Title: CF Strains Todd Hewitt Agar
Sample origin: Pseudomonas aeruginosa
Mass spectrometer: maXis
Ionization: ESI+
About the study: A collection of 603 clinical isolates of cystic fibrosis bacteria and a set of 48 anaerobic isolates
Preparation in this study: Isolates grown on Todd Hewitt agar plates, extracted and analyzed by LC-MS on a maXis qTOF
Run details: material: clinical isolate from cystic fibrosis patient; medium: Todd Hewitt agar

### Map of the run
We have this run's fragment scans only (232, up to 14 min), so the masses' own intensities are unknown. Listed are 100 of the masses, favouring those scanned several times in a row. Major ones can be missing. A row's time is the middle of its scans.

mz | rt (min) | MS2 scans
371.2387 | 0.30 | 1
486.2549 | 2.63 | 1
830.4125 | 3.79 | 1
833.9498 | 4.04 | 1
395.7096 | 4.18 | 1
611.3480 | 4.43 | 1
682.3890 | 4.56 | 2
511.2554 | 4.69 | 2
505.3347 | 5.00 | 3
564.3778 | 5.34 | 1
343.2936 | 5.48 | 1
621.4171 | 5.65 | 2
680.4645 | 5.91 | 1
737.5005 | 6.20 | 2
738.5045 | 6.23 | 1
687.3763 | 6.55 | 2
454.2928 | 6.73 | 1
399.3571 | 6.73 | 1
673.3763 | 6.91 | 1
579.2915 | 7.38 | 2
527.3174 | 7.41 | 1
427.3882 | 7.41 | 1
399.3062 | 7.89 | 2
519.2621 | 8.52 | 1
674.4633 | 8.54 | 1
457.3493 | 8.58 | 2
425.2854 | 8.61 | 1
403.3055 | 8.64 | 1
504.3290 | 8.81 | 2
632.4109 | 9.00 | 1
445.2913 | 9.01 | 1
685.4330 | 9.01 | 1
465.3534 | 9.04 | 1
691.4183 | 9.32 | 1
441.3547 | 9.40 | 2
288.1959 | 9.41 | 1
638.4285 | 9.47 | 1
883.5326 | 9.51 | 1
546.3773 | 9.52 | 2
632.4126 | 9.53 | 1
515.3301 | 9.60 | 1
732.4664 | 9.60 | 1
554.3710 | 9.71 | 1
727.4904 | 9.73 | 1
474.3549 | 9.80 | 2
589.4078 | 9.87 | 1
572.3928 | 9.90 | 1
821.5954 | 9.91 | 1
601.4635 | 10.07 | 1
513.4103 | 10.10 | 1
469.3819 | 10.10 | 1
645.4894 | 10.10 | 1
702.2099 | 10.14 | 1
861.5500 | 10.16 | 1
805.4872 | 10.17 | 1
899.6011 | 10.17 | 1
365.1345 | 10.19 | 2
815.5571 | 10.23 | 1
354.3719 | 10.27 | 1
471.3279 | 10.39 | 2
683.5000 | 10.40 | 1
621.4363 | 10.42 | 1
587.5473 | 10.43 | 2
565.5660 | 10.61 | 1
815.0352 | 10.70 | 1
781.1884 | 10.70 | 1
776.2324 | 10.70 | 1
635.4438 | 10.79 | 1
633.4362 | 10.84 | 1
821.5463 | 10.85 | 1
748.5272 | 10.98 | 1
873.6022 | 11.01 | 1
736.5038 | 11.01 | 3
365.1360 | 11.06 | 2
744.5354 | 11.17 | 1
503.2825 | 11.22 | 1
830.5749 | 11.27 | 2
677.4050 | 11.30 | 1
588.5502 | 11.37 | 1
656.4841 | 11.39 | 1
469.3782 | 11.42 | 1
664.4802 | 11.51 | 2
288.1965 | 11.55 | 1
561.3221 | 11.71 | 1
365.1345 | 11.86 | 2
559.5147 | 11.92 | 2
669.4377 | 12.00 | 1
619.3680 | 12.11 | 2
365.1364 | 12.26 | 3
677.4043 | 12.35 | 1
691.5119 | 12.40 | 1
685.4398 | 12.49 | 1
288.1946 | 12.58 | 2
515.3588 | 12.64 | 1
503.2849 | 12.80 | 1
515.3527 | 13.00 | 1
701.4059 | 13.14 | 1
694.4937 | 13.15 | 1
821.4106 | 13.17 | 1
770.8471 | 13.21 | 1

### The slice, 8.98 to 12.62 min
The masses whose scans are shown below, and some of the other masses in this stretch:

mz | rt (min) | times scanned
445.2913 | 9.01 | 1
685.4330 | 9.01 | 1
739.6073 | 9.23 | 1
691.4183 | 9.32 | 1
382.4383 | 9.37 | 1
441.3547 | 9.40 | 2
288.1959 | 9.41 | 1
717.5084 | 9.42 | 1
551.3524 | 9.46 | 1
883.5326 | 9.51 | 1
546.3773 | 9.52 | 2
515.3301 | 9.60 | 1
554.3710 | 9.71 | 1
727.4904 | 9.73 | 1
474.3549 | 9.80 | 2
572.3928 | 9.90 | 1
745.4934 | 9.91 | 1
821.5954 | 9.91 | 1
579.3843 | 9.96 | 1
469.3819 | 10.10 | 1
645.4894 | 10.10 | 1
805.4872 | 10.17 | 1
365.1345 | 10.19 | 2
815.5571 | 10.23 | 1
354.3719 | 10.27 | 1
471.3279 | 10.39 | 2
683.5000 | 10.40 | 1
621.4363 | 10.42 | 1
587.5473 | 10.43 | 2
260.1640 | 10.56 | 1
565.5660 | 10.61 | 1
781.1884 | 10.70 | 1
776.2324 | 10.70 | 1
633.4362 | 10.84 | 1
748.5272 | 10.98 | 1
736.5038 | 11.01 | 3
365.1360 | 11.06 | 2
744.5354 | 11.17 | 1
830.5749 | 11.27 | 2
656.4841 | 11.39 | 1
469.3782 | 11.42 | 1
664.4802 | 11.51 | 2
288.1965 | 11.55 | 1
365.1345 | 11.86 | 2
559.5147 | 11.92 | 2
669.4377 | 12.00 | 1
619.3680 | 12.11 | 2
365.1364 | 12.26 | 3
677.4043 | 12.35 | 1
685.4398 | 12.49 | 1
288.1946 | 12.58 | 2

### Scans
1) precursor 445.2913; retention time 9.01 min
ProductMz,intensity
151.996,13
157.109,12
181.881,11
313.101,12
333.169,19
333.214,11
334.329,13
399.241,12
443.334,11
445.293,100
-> Ion formula probably C25H42NaO5+. This ion alone may not settle the call.

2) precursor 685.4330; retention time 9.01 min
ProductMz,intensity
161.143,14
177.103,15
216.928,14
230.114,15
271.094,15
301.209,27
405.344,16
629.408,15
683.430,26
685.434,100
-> The ion is C42H63NaO4P+. This ion alone may not settle the call.

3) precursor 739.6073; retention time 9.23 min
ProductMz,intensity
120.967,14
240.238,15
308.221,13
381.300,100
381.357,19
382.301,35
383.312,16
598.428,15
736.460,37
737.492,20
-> The ion is C42H84NaO8+. This scan alone may not settle the call. Much of the strong signal is not assigned to this ion.

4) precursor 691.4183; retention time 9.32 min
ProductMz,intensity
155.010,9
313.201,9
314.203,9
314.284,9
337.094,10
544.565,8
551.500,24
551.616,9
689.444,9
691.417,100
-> Ion formula probably C40H60NaO8+. This ion alone may not settle the call.

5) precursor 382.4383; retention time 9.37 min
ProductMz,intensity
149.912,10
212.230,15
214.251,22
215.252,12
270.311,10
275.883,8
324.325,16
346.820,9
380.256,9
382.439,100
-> Ion formula probably C26H56N+. This scan alone may not settle the call.

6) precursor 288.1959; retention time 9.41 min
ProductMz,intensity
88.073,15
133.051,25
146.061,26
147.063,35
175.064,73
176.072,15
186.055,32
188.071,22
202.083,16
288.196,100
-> The ion is C18H26NO2+.

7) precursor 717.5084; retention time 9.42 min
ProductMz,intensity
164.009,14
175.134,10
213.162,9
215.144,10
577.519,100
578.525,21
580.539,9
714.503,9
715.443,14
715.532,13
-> Ion formula probably C39H74O9P+. This scan alone may not settle the call. Confidence 0.72.
Possible structures for C39H73O9P [M+H]+ (probability): Phosphatidyl ethanol, CCCCCCC=CCCCCCCCC(=O)OC(COC(=O)CCCCCCCC=CCCCCCCCC)COP(=O)(O)OCCO, p=24% | CCCCCCC=CCCCCCCCCCC(=O)OC(COC(=O)CCCCCCCC=CCCCCCC)COP(=O)(O)OCCO, p=18% | none of these, p=58%
Fragment ions: m/z 213.162 C16H21+ | m/z 215.144 C15H19O+ | m/z 577.519 C37H69O4+

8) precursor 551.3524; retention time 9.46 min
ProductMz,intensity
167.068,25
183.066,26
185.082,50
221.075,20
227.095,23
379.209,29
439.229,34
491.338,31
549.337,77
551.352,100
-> Likely formula C29H52O8 ([M+Na]+, ion C29H52NaO8+). This scan alone may not settle the call. Confidence 0.77.
Fragment ions: m/z 183.066 C9H11O4+ | m/z 185.082 C9H13O4+ | m/z 379.209 C19H32NaO6+ | m/z 439.229 C21H36NaO8+ | m/z 491.338 C29H47O6+ | m/z 551.352 C29H52NaO8+ precursor

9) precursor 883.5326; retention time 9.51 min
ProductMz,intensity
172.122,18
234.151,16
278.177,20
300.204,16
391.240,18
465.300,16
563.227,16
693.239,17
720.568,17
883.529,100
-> Ion formula probably C45H81NaO13P+. This ion alone may not settle the call. Confidence 0.72.
Fragment ions: m/z 465.300 C30H41O4+ | m/z 563.227 C25H40O12P+ | m/z 883.529 C45H81NaO13P+ precursor

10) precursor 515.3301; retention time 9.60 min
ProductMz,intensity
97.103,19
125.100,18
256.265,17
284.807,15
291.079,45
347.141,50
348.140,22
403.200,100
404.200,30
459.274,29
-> Ion formula probably C31H48O4P+. This scan alone may not settle the call.

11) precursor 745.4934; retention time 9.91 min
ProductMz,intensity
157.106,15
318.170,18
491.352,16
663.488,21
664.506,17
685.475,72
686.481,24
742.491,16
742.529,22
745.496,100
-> Ion formula probably C38H75NaO10P+. This scan alone may not settle the call.

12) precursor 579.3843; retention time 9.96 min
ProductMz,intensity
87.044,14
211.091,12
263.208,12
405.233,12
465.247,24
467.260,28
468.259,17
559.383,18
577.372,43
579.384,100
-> By mass alone: 87.044 C4H7O2+.

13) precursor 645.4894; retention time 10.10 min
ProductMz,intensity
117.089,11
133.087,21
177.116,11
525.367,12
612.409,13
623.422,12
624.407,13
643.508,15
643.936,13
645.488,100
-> Ion formula probably C34H70NaO9+. This ion alone may not settle the call.

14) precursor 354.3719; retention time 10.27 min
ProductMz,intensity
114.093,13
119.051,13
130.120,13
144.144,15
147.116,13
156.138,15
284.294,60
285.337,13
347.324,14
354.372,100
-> Likely formula C23H47NO ([M+H]+, ion C23H48NO+).

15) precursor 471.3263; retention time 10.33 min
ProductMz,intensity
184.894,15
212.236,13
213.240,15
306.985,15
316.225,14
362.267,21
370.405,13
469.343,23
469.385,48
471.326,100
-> No annotation.

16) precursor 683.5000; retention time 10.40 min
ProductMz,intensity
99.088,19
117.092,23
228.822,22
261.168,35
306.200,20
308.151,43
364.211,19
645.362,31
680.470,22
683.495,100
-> Ion formula probably C39H72O7P+. This ion alone may not settle the call.

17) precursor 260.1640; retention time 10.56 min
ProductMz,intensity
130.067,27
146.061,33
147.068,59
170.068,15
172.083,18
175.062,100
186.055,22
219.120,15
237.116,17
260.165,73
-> [M+H]+ of C16H21NO2; probably 2-heptyl-3-hydroxy-4(1H)-Quinolone, CCCCCCCc1nc2ccccc2c(O)c1O or a near isomer. Much of the strong signal is not assigned to this ion.

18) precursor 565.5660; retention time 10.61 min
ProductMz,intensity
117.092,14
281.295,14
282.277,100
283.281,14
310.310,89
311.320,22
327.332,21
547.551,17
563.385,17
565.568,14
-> Ion formula probably C36H73N2O2+. Confidence 0.86.
Possible structures for C36H72N2O2 [M+H]+ (probability): N-[2-(hexadecanoylamino)ethyl]octadecanamide, CCCCCCCCCCCCCCCCCC(=O)NCCNC(=O)CCCCCCCCCCCCCCC, p=19% | N-[4-(hexadecanoylamino)butyl]hexadecanamide, CCCCCCCCCCCCCCCC(=O)NCCCCNC(=O)CCCCCCCCCCCCCCC, p=12% | none of these, p=69%
Fragment ions: m/z 117.092 C6H13O2+ | m/z 281.295 C18H37N2+ | m/z 282.277 C18H36NO+ | m/z 310.310 C20H40NO+ | m/z 547.551 C36H71N2O+ (loss of H2O) | m/z 565.568 C36H73N2O2+ precursor

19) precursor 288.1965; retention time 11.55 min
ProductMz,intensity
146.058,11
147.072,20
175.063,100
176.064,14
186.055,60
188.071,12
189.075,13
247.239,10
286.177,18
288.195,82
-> The ion is C18H26NO2+.

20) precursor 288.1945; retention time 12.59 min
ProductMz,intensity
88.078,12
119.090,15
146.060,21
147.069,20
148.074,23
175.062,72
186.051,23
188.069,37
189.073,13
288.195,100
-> Ion formula probably C18H26NO2+.

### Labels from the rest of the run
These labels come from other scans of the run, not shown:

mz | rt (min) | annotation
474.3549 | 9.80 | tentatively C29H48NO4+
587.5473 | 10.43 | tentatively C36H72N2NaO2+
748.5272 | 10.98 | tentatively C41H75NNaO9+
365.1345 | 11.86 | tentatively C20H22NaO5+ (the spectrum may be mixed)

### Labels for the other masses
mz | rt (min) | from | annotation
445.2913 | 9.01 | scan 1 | tentatively C25H42NaO5+
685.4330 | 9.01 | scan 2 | probably C42H63NaO4P+
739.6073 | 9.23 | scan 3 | probably C42H84NaO8+ (the spectrum may be mixed)
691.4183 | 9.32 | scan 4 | tentatively C40H60NaO8+
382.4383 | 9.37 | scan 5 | tentatively C26H56N+
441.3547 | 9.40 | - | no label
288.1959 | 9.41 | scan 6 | probably C18H26NO2+
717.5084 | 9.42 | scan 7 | tentatively C39H74O9P+
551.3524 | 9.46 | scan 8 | probably C29H52O8 [M+Na]+
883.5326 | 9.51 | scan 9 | tentatively C45H81NaO13P+
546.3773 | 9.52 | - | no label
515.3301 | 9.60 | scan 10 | tentatively C31H48O4P+
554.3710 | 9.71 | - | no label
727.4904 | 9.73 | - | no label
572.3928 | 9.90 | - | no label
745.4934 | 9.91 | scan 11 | tentatively C38H75NaO10P+
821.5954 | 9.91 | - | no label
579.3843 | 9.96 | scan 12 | no label
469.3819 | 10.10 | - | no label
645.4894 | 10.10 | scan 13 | tentatively C34H70NaO9+
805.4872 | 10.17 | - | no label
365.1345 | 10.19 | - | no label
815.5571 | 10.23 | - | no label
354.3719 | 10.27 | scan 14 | probably C23H47NO [M+H]+
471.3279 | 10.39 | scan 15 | no label
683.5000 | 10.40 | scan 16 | tentatively C39H72O7P+
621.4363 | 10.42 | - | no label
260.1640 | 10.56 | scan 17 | likely 2-heptyl-3-hydroxy-4(1H)-Quinolone or an isomer, C16H21NO2 [M+H]+ (the spectrum may be mixed)
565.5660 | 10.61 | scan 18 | tentatively C36H73N2O2+
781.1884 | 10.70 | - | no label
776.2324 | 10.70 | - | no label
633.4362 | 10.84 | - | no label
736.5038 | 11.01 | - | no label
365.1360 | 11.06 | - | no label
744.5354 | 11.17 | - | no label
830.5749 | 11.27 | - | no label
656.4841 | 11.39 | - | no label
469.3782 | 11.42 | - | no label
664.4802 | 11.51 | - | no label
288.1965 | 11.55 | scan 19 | probably C18H26NO2+
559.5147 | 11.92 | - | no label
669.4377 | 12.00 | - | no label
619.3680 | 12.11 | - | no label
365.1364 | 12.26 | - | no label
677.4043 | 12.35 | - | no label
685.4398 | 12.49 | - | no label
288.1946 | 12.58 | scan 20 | tentatively C18H26NO2+